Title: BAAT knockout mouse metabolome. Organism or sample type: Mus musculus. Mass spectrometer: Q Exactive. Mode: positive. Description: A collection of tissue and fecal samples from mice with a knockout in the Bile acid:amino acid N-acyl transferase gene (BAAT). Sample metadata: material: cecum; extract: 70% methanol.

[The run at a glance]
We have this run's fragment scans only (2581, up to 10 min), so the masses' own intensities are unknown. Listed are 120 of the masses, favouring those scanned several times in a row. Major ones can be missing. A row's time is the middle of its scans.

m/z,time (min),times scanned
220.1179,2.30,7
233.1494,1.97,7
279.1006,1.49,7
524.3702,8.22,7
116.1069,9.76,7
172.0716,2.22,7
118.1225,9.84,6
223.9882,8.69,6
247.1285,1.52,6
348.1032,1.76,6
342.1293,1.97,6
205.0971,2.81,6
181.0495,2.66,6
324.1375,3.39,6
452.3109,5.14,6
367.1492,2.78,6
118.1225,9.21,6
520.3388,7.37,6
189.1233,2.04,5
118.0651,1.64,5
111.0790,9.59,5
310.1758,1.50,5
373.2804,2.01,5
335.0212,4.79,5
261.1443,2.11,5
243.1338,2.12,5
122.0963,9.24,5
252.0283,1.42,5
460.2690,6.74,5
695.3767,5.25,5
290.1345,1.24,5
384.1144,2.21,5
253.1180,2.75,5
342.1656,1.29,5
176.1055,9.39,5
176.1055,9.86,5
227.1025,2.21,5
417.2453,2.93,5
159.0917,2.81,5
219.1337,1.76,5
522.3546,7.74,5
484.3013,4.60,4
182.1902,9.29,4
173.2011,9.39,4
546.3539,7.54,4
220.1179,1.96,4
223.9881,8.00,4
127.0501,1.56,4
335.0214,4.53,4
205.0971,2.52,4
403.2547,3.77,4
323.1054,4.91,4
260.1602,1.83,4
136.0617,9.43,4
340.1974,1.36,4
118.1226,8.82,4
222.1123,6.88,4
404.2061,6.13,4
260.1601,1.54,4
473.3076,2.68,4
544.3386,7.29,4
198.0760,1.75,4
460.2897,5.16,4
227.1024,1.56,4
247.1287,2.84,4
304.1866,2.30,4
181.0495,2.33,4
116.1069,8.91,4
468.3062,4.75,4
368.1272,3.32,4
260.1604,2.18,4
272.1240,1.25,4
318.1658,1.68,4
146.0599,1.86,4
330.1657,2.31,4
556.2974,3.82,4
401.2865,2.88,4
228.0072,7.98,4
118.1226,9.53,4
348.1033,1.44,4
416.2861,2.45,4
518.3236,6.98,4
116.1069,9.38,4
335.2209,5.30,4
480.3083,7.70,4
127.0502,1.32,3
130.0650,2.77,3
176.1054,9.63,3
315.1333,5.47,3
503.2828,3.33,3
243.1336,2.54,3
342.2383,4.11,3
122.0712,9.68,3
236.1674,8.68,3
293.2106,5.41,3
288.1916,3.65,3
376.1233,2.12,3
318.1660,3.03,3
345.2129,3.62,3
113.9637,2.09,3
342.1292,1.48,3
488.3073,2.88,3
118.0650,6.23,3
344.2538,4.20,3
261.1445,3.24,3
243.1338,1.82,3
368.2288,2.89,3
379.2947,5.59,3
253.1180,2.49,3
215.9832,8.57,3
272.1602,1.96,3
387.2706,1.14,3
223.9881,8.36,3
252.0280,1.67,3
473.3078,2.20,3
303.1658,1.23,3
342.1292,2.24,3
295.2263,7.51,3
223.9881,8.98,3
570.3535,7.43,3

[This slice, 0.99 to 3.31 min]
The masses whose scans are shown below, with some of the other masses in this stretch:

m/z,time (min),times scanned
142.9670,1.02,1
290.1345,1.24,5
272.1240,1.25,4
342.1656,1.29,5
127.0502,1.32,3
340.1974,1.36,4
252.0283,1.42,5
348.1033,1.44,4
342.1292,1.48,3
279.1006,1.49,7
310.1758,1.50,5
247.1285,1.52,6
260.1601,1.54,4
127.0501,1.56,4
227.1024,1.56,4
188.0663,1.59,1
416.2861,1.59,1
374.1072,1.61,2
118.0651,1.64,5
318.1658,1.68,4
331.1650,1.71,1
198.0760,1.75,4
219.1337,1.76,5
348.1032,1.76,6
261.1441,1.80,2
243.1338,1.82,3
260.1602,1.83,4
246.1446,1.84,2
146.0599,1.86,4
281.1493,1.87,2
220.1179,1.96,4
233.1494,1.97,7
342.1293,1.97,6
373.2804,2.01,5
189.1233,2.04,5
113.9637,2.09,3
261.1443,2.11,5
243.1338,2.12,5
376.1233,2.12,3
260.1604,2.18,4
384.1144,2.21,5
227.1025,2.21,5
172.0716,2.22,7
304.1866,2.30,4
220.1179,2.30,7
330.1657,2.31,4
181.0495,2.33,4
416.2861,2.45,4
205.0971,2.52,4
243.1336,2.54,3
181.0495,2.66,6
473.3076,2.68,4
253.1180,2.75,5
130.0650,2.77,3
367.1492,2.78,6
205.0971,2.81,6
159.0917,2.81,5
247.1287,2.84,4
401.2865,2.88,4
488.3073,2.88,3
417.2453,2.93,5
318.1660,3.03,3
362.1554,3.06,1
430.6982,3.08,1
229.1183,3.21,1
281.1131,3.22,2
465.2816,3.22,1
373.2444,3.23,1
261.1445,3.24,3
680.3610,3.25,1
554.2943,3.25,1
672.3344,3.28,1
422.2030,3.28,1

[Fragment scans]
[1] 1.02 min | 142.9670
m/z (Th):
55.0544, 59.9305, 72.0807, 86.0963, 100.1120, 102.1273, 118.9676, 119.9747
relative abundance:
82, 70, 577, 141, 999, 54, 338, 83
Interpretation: Unknown.

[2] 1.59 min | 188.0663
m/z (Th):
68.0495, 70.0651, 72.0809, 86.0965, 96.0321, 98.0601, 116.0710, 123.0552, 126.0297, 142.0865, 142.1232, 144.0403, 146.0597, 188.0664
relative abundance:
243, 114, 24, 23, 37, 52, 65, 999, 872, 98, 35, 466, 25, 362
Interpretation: Composition C6H10N3O4+; not identified further.
Peak assignments:
- 188.0664 C6H10N3O4+ (precursor)
- 144.0403 C4H6N3O3+ loss of C2H4O
- 126.0297 C4H4N3O2+ loss of C2H6O2
- 116.0710 C5H10NO2+ loss of CN2O2
- 98.0601 C5H8NO+ loss of CH2N2O3
- 70.0651 C4H8N+
- 68.0495 C4H6N+

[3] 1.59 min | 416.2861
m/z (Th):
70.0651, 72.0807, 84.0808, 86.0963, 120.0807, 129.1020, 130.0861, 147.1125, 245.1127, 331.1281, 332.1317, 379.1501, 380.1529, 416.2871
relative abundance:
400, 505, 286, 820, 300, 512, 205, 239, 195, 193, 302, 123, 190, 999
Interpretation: Tentative composition C19H38N5O5+.
Peak assignments:
- 416.2871 C19H38N5O5+ (precursor)
- 245.1127 C10H17N2O5+
- 147.1125 C6H15N2O2+
- 130.0861 C6H12NO2+
- 129.1020 C6H13N2O+
- 120.0807 C8H10N+
- 86.0963 C5H12N+
- 84.0808 C5H10N+
- 72.0807 C4H10N+
- 70.0651 C4H8N+

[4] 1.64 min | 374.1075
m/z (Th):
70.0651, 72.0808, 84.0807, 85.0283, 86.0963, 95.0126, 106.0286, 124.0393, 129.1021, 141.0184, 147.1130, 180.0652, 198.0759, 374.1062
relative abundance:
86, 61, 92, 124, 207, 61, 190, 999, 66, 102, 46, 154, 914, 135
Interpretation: Ion C15H20NO10+, likely [M+H]+ of C15H19NO10; structure open. Likely class: Organooxygen compounds.
Chance of each structure for C15H19NO10 [M+H]+:
- O=C(OCC(O)COC1OC(C(=O)O)C(O)C(O)C1O)c1cccnc1 (in silico) (8%)
- O=C(OCC(CO)OC1OC(C(=O)O)C(O)C(O)C1O)c1cccnc1 (in silico) (4%)
- not listed (88%)
Peak assignments:
- 374.1062 C15H20NO10+ (precursor)
- 198.0759 C9H12NO4+
- 180.0652 C9H10NO3+
- 141.0184 C6H5O4+
- 124.0393 C6H6NO2+
- 106.0286 C6H4NO+
- 95.0126 C5H3O2+
- 86.0963 C5H12N+
- 85.0283 C4H5O2+
- 84.0807 C5H10N+
- 72.0808 C4H10N+
- 70.0651 C4H8N+

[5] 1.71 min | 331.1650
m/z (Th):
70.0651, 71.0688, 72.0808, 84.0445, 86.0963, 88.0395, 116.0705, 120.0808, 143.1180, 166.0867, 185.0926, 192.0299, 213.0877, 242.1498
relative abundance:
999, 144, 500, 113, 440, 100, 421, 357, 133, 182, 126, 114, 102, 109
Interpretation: Composition C18H23N2O4+; not identified further. A better scan would help confirm this.
Chance of each structure for C9H11NO2 [2M+H]+:
- Phenylalanine, NC(Cc1ccccc1)C(=O)O (20%)
- not listed (80%)
Peak assignments:
- 213.0877 C9H13N2O4+
- 192.0299 C9H6NO4+
- 185.0926 C8H13N2O3+
- 166.0867 C9H12NO2+
- 143.1180 C7H15N2O+
- 120.0808 C8H10N+
- 116.0705 C5H10NO2+
- 88.0395 C3H6NO2+
- 86.0963 C5H12N+
- 84.0445 C4H6NO+
- 72.0808 C4H10N+
- 70.0651 C4H8N+

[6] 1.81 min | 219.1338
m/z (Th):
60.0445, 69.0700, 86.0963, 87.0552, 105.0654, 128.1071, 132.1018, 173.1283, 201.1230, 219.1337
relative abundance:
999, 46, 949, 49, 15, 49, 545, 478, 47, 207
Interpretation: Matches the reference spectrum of Serylleucine. Formula C9H18N2O4, ion [M+H]+, structure C(CC(C)C)(NC(=O)C(N)CO)C(=O)O. Regioisomers cannot be ruled out by MS2.
Peak assignments:
- 219.1337 C9H19N2O4+ (precursor)
- 201.1230 C9H17N2O3+ loss of H2O
- 173.1283 C8H17N2O2+ loss of CH2O2
- 132.1018 C6H14NO2+ loss of C3H5NO2
- 128.1071 C7H14NO+ loss of C2H5NO3
- 105.0654 C3H9N2O2+
- 87.0552 C3H7N2O+
- 86.0963 C5H12N+
- 69.0700 C5H9+
- 60.0445 C2H6NO+

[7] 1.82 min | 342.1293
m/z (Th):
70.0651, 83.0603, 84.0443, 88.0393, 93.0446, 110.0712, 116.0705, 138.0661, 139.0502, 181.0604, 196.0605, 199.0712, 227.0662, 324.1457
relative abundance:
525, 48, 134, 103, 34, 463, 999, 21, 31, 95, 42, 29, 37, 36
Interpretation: Composition C14H20N3O7+; not identified further.
Chance of each structure:
- Glu-Asp-Pro, NC(CCC(=O)O)C(=O)NC(CC(=O)O)C(=O)N1CCCC1C(=O)O as [M+H-H2O]+ (21%)
- O=C(O)CC(NC(=O)C1CCC(=O)N1)C(=O)N1CCCC1C(=O)O as [M+H]+ (in silico) (4%)
- not listed (75%)
Peak assignments:
- 196.0605 C9H10NO4+
- 181.0604 C8H9N2O3+
- 116.0705 C5H10NO2+
- 110.0712 C5H8N3+
- 88.0393 C3H6NO2+
- 84.0443 C4H6NO+
- 83.0603 C4H7N2+
- 70.0651 C4H8N+

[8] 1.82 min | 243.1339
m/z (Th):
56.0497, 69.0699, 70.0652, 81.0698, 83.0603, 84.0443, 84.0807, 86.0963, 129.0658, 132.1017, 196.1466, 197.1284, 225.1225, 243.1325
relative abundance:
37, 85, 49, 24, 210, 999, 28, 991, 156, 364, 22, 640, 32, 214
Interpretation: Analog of Pyroglutamylvaline (CC(C)C(NC(=O)C1CCC(=O)N1)C(=O)O); mass difference +14.0157, +CH2. 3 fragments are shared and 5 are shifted. So [M+H]+ of C11H18N2O4. Reads as one more CH2 (methylated form or homolog). The scaffold is a hypothesis.
Peak assignments:
- 243.1325 C11H19N2O4+ (precursor)
- 225.1225 C11H17N2O3+ loss of H2O
- 197.1284 C10H17N2O2+ loss of CH2O2
- 132.1017 C6H14NO2+
- 129.0658 C5H9N2O2+
- 86.0963 C5H12N+
- 84.0807 C5H10N+
- 84.0443 C4H6NO+
- 70.0652 C4H8N+
- 69.0699 C5H9+
- 56.0497 C3H6N+

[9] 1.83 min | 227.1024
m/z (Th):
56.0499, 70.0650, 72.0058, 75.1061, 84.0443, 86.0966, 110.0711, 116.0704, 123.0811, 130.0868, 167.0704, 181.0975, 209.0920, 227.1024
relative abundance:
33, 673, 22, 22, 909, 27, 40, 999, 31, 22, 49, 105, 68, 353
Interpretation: Putatively PyroGlu-Pro (C10H14N2O4, [M+H]+): O=C1CCC(C(=O)N2CCCC2C(=O)O)N1. Class: Organic acids and derivatives > Carboxylic acids and derivatives.
Peak assignments:
- 227.1024 C10H15N2O4+ (precursor)
- 209.0920 C10H13N2O3+ loss of H2O
- 181.0975 C9H13N2O2+ loss of CH2O2
- 116.0704 C5H10NO2+
- 84.0443 C4H6NO+
- 70.0650 C4H8N+ pyrrolinium (proline/pyrrolidine immonium)
- 56.0499 C3H6N+

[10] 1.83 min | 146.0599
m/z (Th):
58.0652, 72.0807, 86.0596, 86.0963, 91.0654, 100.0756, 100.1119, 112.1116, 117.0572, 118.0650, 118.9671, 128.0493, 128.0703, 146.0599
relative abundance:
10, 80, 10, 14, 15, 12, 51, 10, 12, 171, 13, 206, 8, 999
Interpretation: Composition C9H8NO+; not identified further.
Peak assignments:
- 146.0599 C9H8NO+ (precursor)
- 128.0493 C9H6N+ loss of H2O
- 118.0650 C8H8N+ loss of CO

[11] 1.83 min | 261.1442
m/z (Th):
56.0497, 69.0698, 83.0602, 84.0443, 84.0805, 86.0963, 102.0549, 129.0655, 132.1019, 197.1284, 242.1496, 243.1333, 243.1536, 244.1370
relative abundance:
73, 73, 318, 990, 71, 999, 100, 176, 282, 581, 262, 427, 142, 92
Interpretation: Ion C11H21N2O5+, likely [M+H]+ of C11H20N2O5; structure open.
Chance of each structure for C11H20N2O5 [M+H]+:
- glutamylisoleucine, CCC(C)C(NC(=O)C(N)CCC(=O)O)C(=O)O (43%)
- Glu-Leu, CC(C)CC(NC(=O)C(N)CCC(=O)O)C(=O)O (3%)
- gamma-Glu-Ile, CCC(C)C(NC(=O)CCC(N)C(=O)O)C(=O)O (3%)
- not listed (51%)
Peak assignments:
- 243.1333 C11H19N2O4+ loss of H2O
- 197.1284 C10H17N2O2+ loss of CH2O2 + H2O
- 132.1019 C6H14NO2+
- 129.0655 C5H9N2O2+
- 102.0549 C4H8NO2+
- 86.0963 C5H12N+
- 84.0805 C5H10N+
- 84.0443 C4H6NO+
- 83.0602 C4H7N2+
- 69.0698 C5H9+
- 56.0497 C3H6N+

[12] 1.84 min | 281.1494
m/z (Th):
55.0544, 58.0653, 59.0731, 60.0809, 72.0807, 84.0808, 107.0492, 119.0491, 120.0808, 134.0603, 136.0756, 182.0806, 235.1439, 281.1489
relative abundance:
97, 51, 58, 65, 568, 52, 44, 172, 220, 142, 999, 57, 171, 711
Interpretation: Ion C14H21N2O4+, likely [M+H]+ of C14H20N2O4; structure open. Likely class: Carboxylic acids and derivatives.
Chance of each structure for C14H20N2O4 [M+H]+:
- Val-Tyr, CC(C)C(N)C(=O)NC(Cc1ccc(O)cc1)C(=O)O (17%)
- Tyrosyl-Valine, CC(C)C(NC(=O)C(N)Cc1ccc(O)cc1)C(=O)O (4%)
- not listed (79%)
Peak assignments:
- 281.1489 C14H21N2O4+ (precursor)
- 235.1439 C13H19N2O2+ loss of CH2O2
- 182.0806 C9H12NO3+ loss of C5H9NO
- 136.0756 C8H10NO+
- 134.0603 C8H8NO+
- 120.0808 C8H10N+
- 119.0491 C8H7O+
- 107.0492 C7H7O+
- 84.0808 C5H10N+
- 72.0807 C4H10N+
- 60.0809 C3H10N+
- 58.0653 C3H8N+
- 55.0544 C4H7+

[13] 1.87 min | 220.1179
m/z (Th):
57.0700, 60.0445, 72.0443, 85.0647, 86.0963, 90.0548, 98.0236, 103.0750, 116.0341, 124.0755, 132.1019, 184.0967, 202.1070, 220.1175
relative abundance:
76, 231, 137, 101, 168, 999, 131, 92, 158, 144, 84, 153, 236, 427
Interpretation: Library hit: pantothenic acid; C9H17NO5; [M+H]+; CC(C)(CO)C(O)C(=O)NCCC(=O)O.
Peak assignments:
- 220.1175 C9H18NO5+ (precursor)
- 202.1070 C9H16NO4+ loss of H2O
- 184.0967 C9H14NO3+ loss of 2 H2O
- 124.0755 C7H10NO+
- 116.0341 C4H6NO3+
- 103.0750 C5H11O2+
- 98.0236 C4H4NO2+
- 90.0548 C3H8NO2+
- 86.0963 C5H12N+
- 85.0647 C5H9O+
- 72.0443 C3H6NO+
- 57.0700 C4H9+

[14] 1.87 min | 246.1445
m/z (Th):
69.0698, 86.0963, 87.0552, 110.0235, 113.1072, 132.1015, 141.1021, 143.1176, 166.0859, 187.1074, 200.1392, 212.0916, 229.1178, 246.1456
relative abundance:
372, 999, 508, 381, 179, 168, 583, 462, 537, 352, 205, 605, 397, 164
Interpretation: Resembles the [M+H]+ spectrum of aspartylleucine (CC(C)CC(NC(=O)C(N)CC(=O)O)C(=O)O, m/z 247.1288); the precursor differs by +HN -O. (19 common, 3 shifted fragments) Likely C10H19N3O4, observed as [M+H]+. The link is tentative.
Peak assignments:
- 246.1456 C10H20N3O4+ (precursor)
- 229.1178 C10H17N2O4+ loss of NH3
- 200.1392 C9H18N3O2+ loss of CH2O2
- 187.1074 C8H15N2O3+ loss of C2H5NO
- 166.0859 C9H12NO2+
- 143.1176 C7H15N2O+
- 141.1021 C7H13N2O+
- 132.1015 C6H14NO2+
- 113.1072 C6H13N2+
- 110.0235 C5H4NO2+
- 87.0552 C3H7N2O+
- 86.0963 C5H12N+
- 69.0698 C5H9+

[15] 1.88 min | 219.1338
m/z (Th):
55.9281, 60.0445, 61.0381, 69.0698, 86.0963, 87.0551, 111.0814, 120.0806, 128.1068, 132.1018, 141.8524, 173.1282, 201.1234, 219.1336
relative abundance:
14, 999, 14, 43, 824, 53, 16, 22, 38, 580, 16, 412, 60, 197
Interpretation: Serylleucine, C9H18N2O4, [M+H]+, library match (level 2). SMILES CC(C)CC(NC(=O)C(N)CO)C(=O)O No standard was run, so an isomer is possible. Belongs to Organic acids and derivatives > Carboxylic acids and derivatives.
Peak assignments:
- 219.1336 C9H19N2O4+ (precursor)
- 201.1234 C9H17N2O3+ loss of H2O
- 173.1282 C8H17N2O2+ loss of CH2O2
- 132.1018 C6H14NO2+ loss of C3H5NO2
- 128.1068 C7H14NO+ loss of C2H5NO3
- 87.0551 C3H7N2O+
- 86.0963 C5H12N+
- 60.0445 C2H6NO+

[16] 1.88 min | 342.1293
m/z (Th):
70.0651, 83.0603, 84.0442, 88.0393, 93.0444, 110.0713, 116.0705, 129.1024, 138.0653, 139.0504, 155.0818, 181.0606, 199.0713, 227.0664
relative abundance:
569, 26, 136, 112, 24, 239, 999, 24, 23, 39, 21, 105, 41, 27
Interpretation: Ion C14H20N3O7+, likely [M+H]+ of C14H19N3O7; structure open.
Chance of each structure:
- O=C(O)CC(NC(=O)C1CCC(=O)N1)C(=O)N1CCCC1C(=O)O as [M+H]+ (in silico) (21%)
- Glu-Asp-Pro, NC(CCC(=O)O)C(=O)NC(CC(=O)O)C(=O)N1CCCC1C(=O)O as [M+H-H2O]+ (3%)
- not listed (76%)
Peak assignments:
- 199.0713 C8H11N2O4+
- 181.0606 C8H9N2O3+
- 116.0705 C5H10NO2+
- 110.0713 C5H8N3+
- 88.0393 C3H6NO2+
- 84.0442 C4H6NO+
- 70.0651 C4H8N+

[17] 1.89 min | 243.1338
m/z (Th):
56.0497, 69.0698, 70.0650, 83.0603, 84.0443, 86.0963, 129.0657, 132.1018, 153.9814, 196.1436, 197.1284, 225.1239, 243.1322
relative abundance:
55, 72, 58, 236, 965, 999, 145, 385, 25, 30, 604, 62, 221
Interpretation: Elutes with scan 11, and the two masses fit one molecule, C11H20N2O5, as [M+H]+ there and [M+H-H2O]+ here. That would make the ion C11H19N2O4+.
Peak assignments:
- 243.1322 C11H19N2O4+ (precursor)
- 225.1239 C11H17N2O3+ loss of H2O
- 197.1284 C10H17N2O2+ loss of CH2O2
- 132.1018 C6H14NO2+
- 129.0657 C5H9N2O2+
- 86.0963 C5H12N+
- 84.0443 C4H6NO+
- 70.0650 C4H8N+
- 69.0698 C5H9+
- 56.0497 C3H6N+

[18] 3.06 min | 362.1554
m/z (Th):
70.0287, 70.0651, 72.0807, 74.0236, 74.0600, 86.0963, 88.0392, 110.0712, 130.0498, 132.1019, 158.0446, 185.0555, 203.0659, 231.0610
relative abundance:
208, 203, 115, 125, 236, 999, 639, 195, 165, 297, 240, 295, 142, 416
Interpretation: Ion C14H24N3O8+, likely [M+H]+ of C14H23N3O8; structure open.
Chance of each structure for C14H23N3O8 [M+H]+:
- Asp-Asp-Ile, CCC(C)C(NC(=O)C(CC(=O)O)NC(=O)C(N)CC(=O)O)C(=O)O (15%)
- Asp-Asp-Leu, CC(C)CC(NC(=O)C(CC(=O)O)NC(=O)C(N)CC(=O)O)C(=O)O (14%)
- not listed (71%)
Peak assignments:
- 231.0610 C8H11N2O6+
- 203.0659 C7H11N2O5+
- 185.0555 C7H9N2O4+
- 158.0446 C6H8NO4+
- 132.1019 C6H14NO2+
- 130.0498 C5H8NO3+
- 110.0712 C5H8N3+
- 88.0392 C3H6NO2+
- 86.0963 C5H12N+
- 74.0600 C3H8NO+
- 74.0236 C2H4NO2+
- 72.0807 C4H10N+
- 70.0651 C4H8N+
- 70.0287 C3H4NO+

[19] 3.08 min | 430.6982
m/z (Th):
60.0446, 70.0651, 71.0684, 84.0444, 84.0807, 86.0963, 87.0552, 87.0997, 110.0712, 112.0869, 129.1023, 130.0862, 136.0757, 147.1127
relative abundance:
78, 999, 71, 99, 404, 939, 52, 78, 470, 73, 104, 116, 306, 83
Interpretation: Low-mass fragments fit 147.1127 C6H15N2O2+, 136.0757 C8H10NO+, 130.0862 C6H12NO2+, 129.1023 C6H13N2O+, 112.0869 C5H10N3+, 110.0712 C5H8N3+, 87.0552 C3H7N2O+, 86.0963 C5H12N+, 84.0807 C5H10N+, 84.0444 C4H6NO+, 70.0651 C4H8N+, 60.0446 C2H6NO+. Often a marker: 136.0757 (tyrosine immonium), 110.0712 (histidine immonium), 86.0963 (leucine or isoleucine immonium); isomers are possible.

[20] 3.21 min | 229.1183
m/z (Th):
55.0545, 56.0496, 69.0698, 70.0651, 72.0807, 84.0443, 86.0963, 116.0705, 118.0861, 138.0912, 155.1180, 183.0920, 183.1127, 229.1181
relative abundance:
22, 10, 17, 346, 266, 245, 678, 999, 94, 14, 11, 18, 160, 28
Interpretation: Ion C10H17N2O4+, likely [M+H]+ of C10H16N2O4; structure open. Likely class: Carboxylic acids and derivatives.
Chance of each structure for C10H16N2O4 [M+H]+:
- Pyroglutamylvaline, CC(C)C(NC(=O)C1CCC(=O)N1)C(=O)O (24%)
- Hydroxyprolyl-Proline, O=C(O)C1CCCN1C(=O)C1CC(O)CN1 (3%)
- CC(C)C(N)C(=O)N1C(=O)CCC1C(=O)O (3%)
- not listed (70%)
Peak assignments:
- 229.1181 C10H17N2O4+ (precursor)
- 183.1127 C9H15N2O2+ loss of CH2O2
- 118.0861 C5H12NO2+
- 116.0705 C5H10NO2+
- 86.0963 C5H12N+
- 84.0443 C4H6NO+
- 72.0807 C4H10N+
- 70.0651 C4H8N+

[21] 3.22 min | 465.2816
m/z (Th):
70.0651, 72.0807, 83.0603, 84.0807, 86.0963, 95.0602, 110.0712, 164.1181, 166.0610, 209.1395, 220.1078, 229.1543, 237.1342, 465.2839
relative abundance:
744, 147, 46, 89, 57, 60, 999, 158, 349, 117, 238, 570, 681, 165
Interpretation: Composition C22H37N6O5+; not identified further. Likely class: Polypeptides.
Peak assignments:
- 465.2839 C22H37N6O5+ (precursor)
- 237.1342 C11H17N4O2+
- 229.1543 C11H21N2O3+
- 220.1078 C11H14N3O2+
- 209.1395 C10H17N4O+
- 166.0610 C7H8N3O2+
- 164.1181 C9H14N3+
- 110.0712 C5H8N3+
- 95.0602 C5H7N2+
- 86.0963 C5H12N+
- 84.0807 C5H10N+
- 83.0603 C4H7N2+
- 72.0807 C4H10N+
- 70.0651 C4H8N+

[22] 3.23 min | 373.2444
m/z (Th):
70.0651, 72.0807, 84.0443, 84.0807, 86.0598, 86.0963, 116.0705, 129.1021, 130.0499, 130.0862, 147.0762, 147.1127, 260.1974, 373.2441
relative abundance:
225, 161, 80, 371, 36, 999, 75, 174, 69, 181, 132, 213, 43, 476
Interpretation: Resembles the [M+H]+ spectrum of leucylvalyllysine (CC(C)CC(N)C(=O)NC(C(=O)NC(CCCCN)C(=O)O)C(C)C, m/z 359.2653); the precursor differs by +O -H2. 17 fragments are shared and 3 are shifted. Ion C17H33N4O5+, neutral C17H32N4O5. The scaffold is a hypothesis.
Peak assignments:
- 373.2441 C17H33N4O5+ (precursor)
- 260.1974 C12H26N3O3+
- 147.1127 C6H15N2O2+
- 147.0762 C5H11N2O3+
- 130.0862 C6H12NO2+
- 130.0499 C5H8NO3+
- 129.1021 C6H13N2O+
- 116.0705 C5H10NO2+
- 86.0963 C5H12N+
- 86.0598 C4H8NO+
- 84.0807 C5H10N+
- 84.0443 C4H6NO+
- 72.0807 C4H10N+
- 70.0651 C4H8N+

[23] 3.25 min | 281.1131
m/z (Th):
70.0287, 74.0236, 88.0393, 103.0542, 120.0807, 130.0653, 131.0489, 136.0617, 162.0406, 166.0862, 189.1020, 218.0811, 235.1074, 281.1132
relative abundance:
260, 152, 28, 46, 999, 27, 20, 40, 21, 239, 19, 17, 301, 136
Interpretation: Level 3: C13H16N2O5 | [M+H]+ | Asp-Phe or isomer | NC(CC(=O)O)C(O)=NC(Cc1ccccc1)C(=O)O.
Peak assignments:
- 281.1132 C13H17N2O5+ (precursor)
- 235.1074 C12H15N2O3+ loss of CH2O2
- 166.0862 C9H12NO2+
- 131.0489 C9H7O+
- 130.0653 C9H8N+
- 120.0807 C8H10N+
- 103.0542 C8H7+
- 88.0393 C3H6NO2+
- 70.0287 C3H4NO+

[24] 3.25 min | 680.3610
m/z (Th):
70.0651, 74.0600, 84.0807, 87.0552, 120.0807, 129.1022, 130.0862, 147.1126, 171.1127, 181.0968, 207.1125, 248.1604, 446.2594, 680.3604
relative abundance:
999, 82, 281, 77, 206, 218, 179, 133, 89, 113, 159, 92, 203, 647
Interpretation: Ion C31H50N7O10+, likely [M+H]+ of C31H49N7O10; structure open. Likely class: Polypeptides.
Chance of each structure for C31H49N7O10 [M+H]+:
- CC(O)C(NC(=O)C(NC(=O)C1CCCN1C(=O)C(Cc1ccccc1)NC(=O)C(N)CO)C(C)O)C(=O)NC(CCCCN)C(=O)O (in silico) (19%)
- not listed (81%)
Peak assignments:
- 680.3604 C31H50N7O10+ (precursor)
- 446.2594 C19H36N5O7+
- 248.1604 C10H22N3O4+
- 207.1125 C11H15N2O2+
- 181.0968 C9H13N2O2+
- 171.1127 C8H15N2O2+
- 147.1126 C6H15N2O2+
- 130.0862 C6H12NO2+
- 129.1022 C6H13N2O+
- 120.0807 C8H10N+
- 87.0552 C3H7N2O+
- 84.0807 C5H10N+
- 74.0600 C3H8NO+
- 70.0651 C4H8N+

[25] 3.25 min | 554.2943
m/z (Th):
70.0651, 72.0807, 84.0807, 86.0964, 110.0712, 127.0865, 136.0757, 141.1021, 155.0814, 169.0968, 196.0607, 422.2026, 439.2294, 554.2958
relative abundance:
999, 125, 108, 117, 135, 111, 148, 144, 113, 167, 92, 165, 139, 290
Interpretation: Ion C24H40N7O8+, likely [M+H]+ of C24H39N7O8; structure open. Likely class: Polypeptides.
Peak assignments:
- 554.2958 C24H40N7O8+ (precursor)
- 439.2294 C19H31N6O6+
- 422.2026 C19H28N5O6+
- 169.0968 C8H13N2O2+
- 155.0814 C7H11N2O2+
- 141.1021 C7H13N2O+
- 136.0757 C8H10NO+
- 127.0865 C6H11N2O+
- 110.0712 C5H8N3+
- 86.0964 C5H12N+
- 84.0807 C5H10N+
- 72.0807 C4H10N+
- 70.0651 C4H8N+

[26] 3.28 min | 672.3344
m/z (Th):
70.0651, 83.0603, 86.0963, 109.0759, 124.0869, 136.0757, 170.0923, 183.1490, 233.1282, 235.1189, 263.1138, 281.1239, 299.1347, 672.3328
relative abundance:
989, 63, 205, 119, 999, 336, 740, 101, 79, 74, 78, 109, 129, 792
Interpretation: Ion C32H46N7O9+, likely [M+H]+ of C32H45N7O9; structure open.
Peak assignments:
- 672.3328 C32H46N7O9+ (precursor)
- 299.1347 C12H19N4O5+
- 263.1138 C12H15N4O3+
- 235.1189 C11H15N4O2+
- 233.1282 C13H17N2O2+
- 183.1490 C10H19N2O+
- 170.0923 C7H12N3O2+
- 136.0757 C8H10NO+
- 124.0869 C6H10N3+
- 109.0759 C6H9N2+
- 86.0963 C5H12N+
- 83.0603 C4H7N2+
- 70.0651 C4H8N+

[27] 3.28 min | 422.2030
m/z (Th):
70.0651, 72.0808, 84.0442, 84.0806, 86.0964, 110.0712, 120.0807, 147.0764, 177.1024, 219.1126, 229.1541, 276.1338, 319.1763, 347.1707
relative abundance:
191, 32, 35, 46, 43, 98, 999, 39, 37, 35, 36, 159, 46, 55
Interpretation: Ion C19H28N5O6+, likely [M+H]+ of C19H27N5O6; structure open.
Peak assignments:
- 347.1707 C17H23N4O4+ loss of C2H5NO2
- 319.1763 C16H23N4O3+
- 276.1338 C14H18N3O3+
- 120.0807 C8H10N+
- 110.0712 C5H8N3+
- 86.0964 C5H12N+
- 84.0806 C5H10N+
- 70.0651 C4H8N+

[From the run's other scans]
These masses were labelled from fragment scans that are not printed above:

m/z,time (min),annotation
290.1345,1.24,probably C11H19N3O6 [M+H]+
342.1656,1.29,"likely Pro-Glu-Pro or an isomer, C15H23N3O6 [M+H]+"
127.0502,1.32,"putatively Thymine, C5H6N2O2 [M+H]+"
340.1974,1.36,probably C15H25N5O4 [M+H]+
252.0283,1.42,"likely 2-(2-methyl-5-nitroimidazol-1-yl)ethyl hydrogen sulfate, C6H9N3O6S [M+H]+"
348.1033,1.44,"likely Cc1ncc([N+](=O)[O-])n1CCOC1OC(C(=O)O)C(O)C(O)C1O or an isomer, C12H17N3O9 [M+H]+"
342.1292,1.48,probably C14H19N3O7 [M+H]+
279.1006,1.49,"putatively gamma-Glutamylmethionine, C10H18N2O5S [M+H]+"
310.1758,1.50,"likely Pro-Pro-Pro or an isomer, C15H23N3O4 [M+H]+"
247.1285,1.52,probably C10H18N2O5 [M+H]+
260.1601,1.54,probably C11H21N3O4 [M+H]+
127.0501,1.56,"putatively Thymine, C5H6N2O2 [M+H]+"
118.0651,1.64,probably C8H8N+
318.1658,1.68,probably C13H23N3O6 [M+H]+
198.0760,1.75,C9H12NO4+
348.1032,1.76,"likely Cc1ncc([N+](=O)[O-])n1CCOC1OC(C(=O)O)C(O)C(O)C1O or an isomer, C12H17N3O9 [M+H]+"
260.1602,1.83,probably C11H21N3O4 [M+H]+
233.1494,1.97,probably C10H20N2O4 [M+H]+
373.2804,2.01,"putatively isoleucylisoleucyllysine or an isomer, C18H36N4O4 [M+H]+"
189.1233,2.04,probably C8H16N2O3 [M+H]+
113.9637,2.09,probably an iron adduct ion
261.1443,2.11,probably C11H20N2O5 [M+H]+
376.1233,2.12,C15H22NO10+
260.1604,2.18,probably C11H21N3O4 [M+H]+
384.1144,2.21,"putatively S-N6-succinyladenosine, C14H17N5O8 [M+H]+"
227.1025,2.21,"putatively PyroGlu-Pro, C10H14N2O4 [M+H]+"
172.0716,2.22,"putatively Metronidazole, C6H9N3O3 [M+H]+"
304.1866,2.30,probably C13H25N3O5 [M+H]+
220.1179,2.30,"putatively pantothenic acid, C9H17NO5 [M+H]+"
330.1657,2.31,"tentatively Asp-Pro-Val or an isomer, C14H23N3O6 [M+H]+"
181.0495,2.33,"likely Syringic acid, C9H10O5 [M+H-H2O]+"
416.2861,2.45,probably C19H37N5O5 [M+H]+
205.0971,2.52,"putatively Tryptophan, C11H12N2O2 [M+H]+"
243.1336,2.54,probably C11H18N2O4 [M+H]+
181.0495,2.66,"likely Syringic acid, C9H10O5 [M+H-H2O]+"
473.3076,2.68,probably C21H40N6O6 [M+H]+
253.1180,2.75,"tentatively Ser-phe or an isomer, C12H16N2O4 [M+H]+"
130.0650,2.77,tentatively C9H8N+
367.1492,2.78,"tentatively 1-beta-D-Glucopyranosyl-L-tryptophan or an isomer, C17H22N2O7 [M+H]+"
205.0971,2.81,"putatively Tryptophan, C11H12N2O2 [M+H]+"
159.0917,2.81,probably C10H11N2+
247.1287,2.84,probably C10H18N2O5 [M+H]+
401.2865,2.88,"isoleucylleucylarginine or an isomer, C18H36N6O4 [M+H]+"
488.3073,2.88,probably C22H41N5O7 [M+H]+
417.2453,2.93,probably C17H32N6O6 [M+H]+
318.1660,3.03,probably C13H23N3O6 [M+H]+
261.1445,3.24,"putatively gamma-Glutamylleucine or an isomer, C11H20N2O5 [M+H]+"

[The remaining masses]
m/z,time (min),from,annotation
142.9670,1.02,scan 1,no label
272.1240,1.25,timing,probably [M+H-H2O]+ of the molecule that gives 290.1345 (C11H19N3O6)
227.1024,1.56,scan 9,"putatively PyroGlu-Pro, C10H14N2O4 [M+H]+"
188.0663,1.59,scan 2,C6H10N3O4+
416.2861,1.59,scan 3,tentatively C19H38N5O5+
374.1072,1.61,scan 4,probably C15H19NO10 [M+H]+
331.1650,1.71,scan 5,probably C18H23N2O4+
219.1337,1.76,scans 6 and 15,"putatively Serylleucine or an isomer, C9H18N2O4 [M+H]+"
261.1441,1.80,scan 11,probably C11H20N2O5 [M+H]+
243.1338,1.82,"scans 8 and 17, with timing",probably [M+H-H2O]+ of the molecule that gives 261.1441 (C11H20N2O5)
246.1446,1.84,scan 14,probably C10H19N3O4 [M+H]+
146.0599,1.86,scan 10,C9H8NO+
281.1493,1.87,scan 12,probably C14H20N2O4 [M+H]+
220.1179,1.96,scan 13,"putatively pantothenic acid, C9H17NO5 [M+H]+"
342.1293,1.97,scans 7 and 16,probably C14H19N3O7 [M+H]+
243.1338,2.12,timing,probably [M+H-NH3]+ of the molecule that gives 260.1604 (C11H21N3O4)
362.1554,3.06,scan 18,probably C14H23N3O8 [M+H]+
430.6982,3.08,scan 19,no label
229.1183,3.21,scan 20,probably C10H16N2O4 [M+H]+
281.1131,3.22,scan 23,"tentatively Asp-Phe or an isomer, C13H16N2O5 [M+H]+"
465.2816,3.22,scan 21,C22H37N6O5+
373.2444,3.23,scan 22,probably C17H32N4O5 [M+H]+
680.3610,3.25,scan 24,probably C31H49N7O10 [M+H]+
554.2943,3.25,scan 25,probably C24H39N7O8 [M+H]+
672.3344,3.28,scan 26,probably C32H45N7O9 [M+H]+
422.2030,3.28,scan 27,probably C19H27N5O6 [M+H]+

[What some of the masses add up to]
- At 1.24 min, 2 masses probably come from one molecule, C11H19N3O6: 290.1345 [M+H]+ and 272.1240 [M+H-H2O]+.
- At 1.80 min, 2 masses probably come from one molecule, C11H20N2O5: 261.1441 [M+H]+ and 243.1338 [M+H-H2O]+.
- At 2.18 min, 2 masses probably come from one molecule, C11H21N3O4: 260.1604 [M+H]+ and 243.1338 [M+H-NH3]+.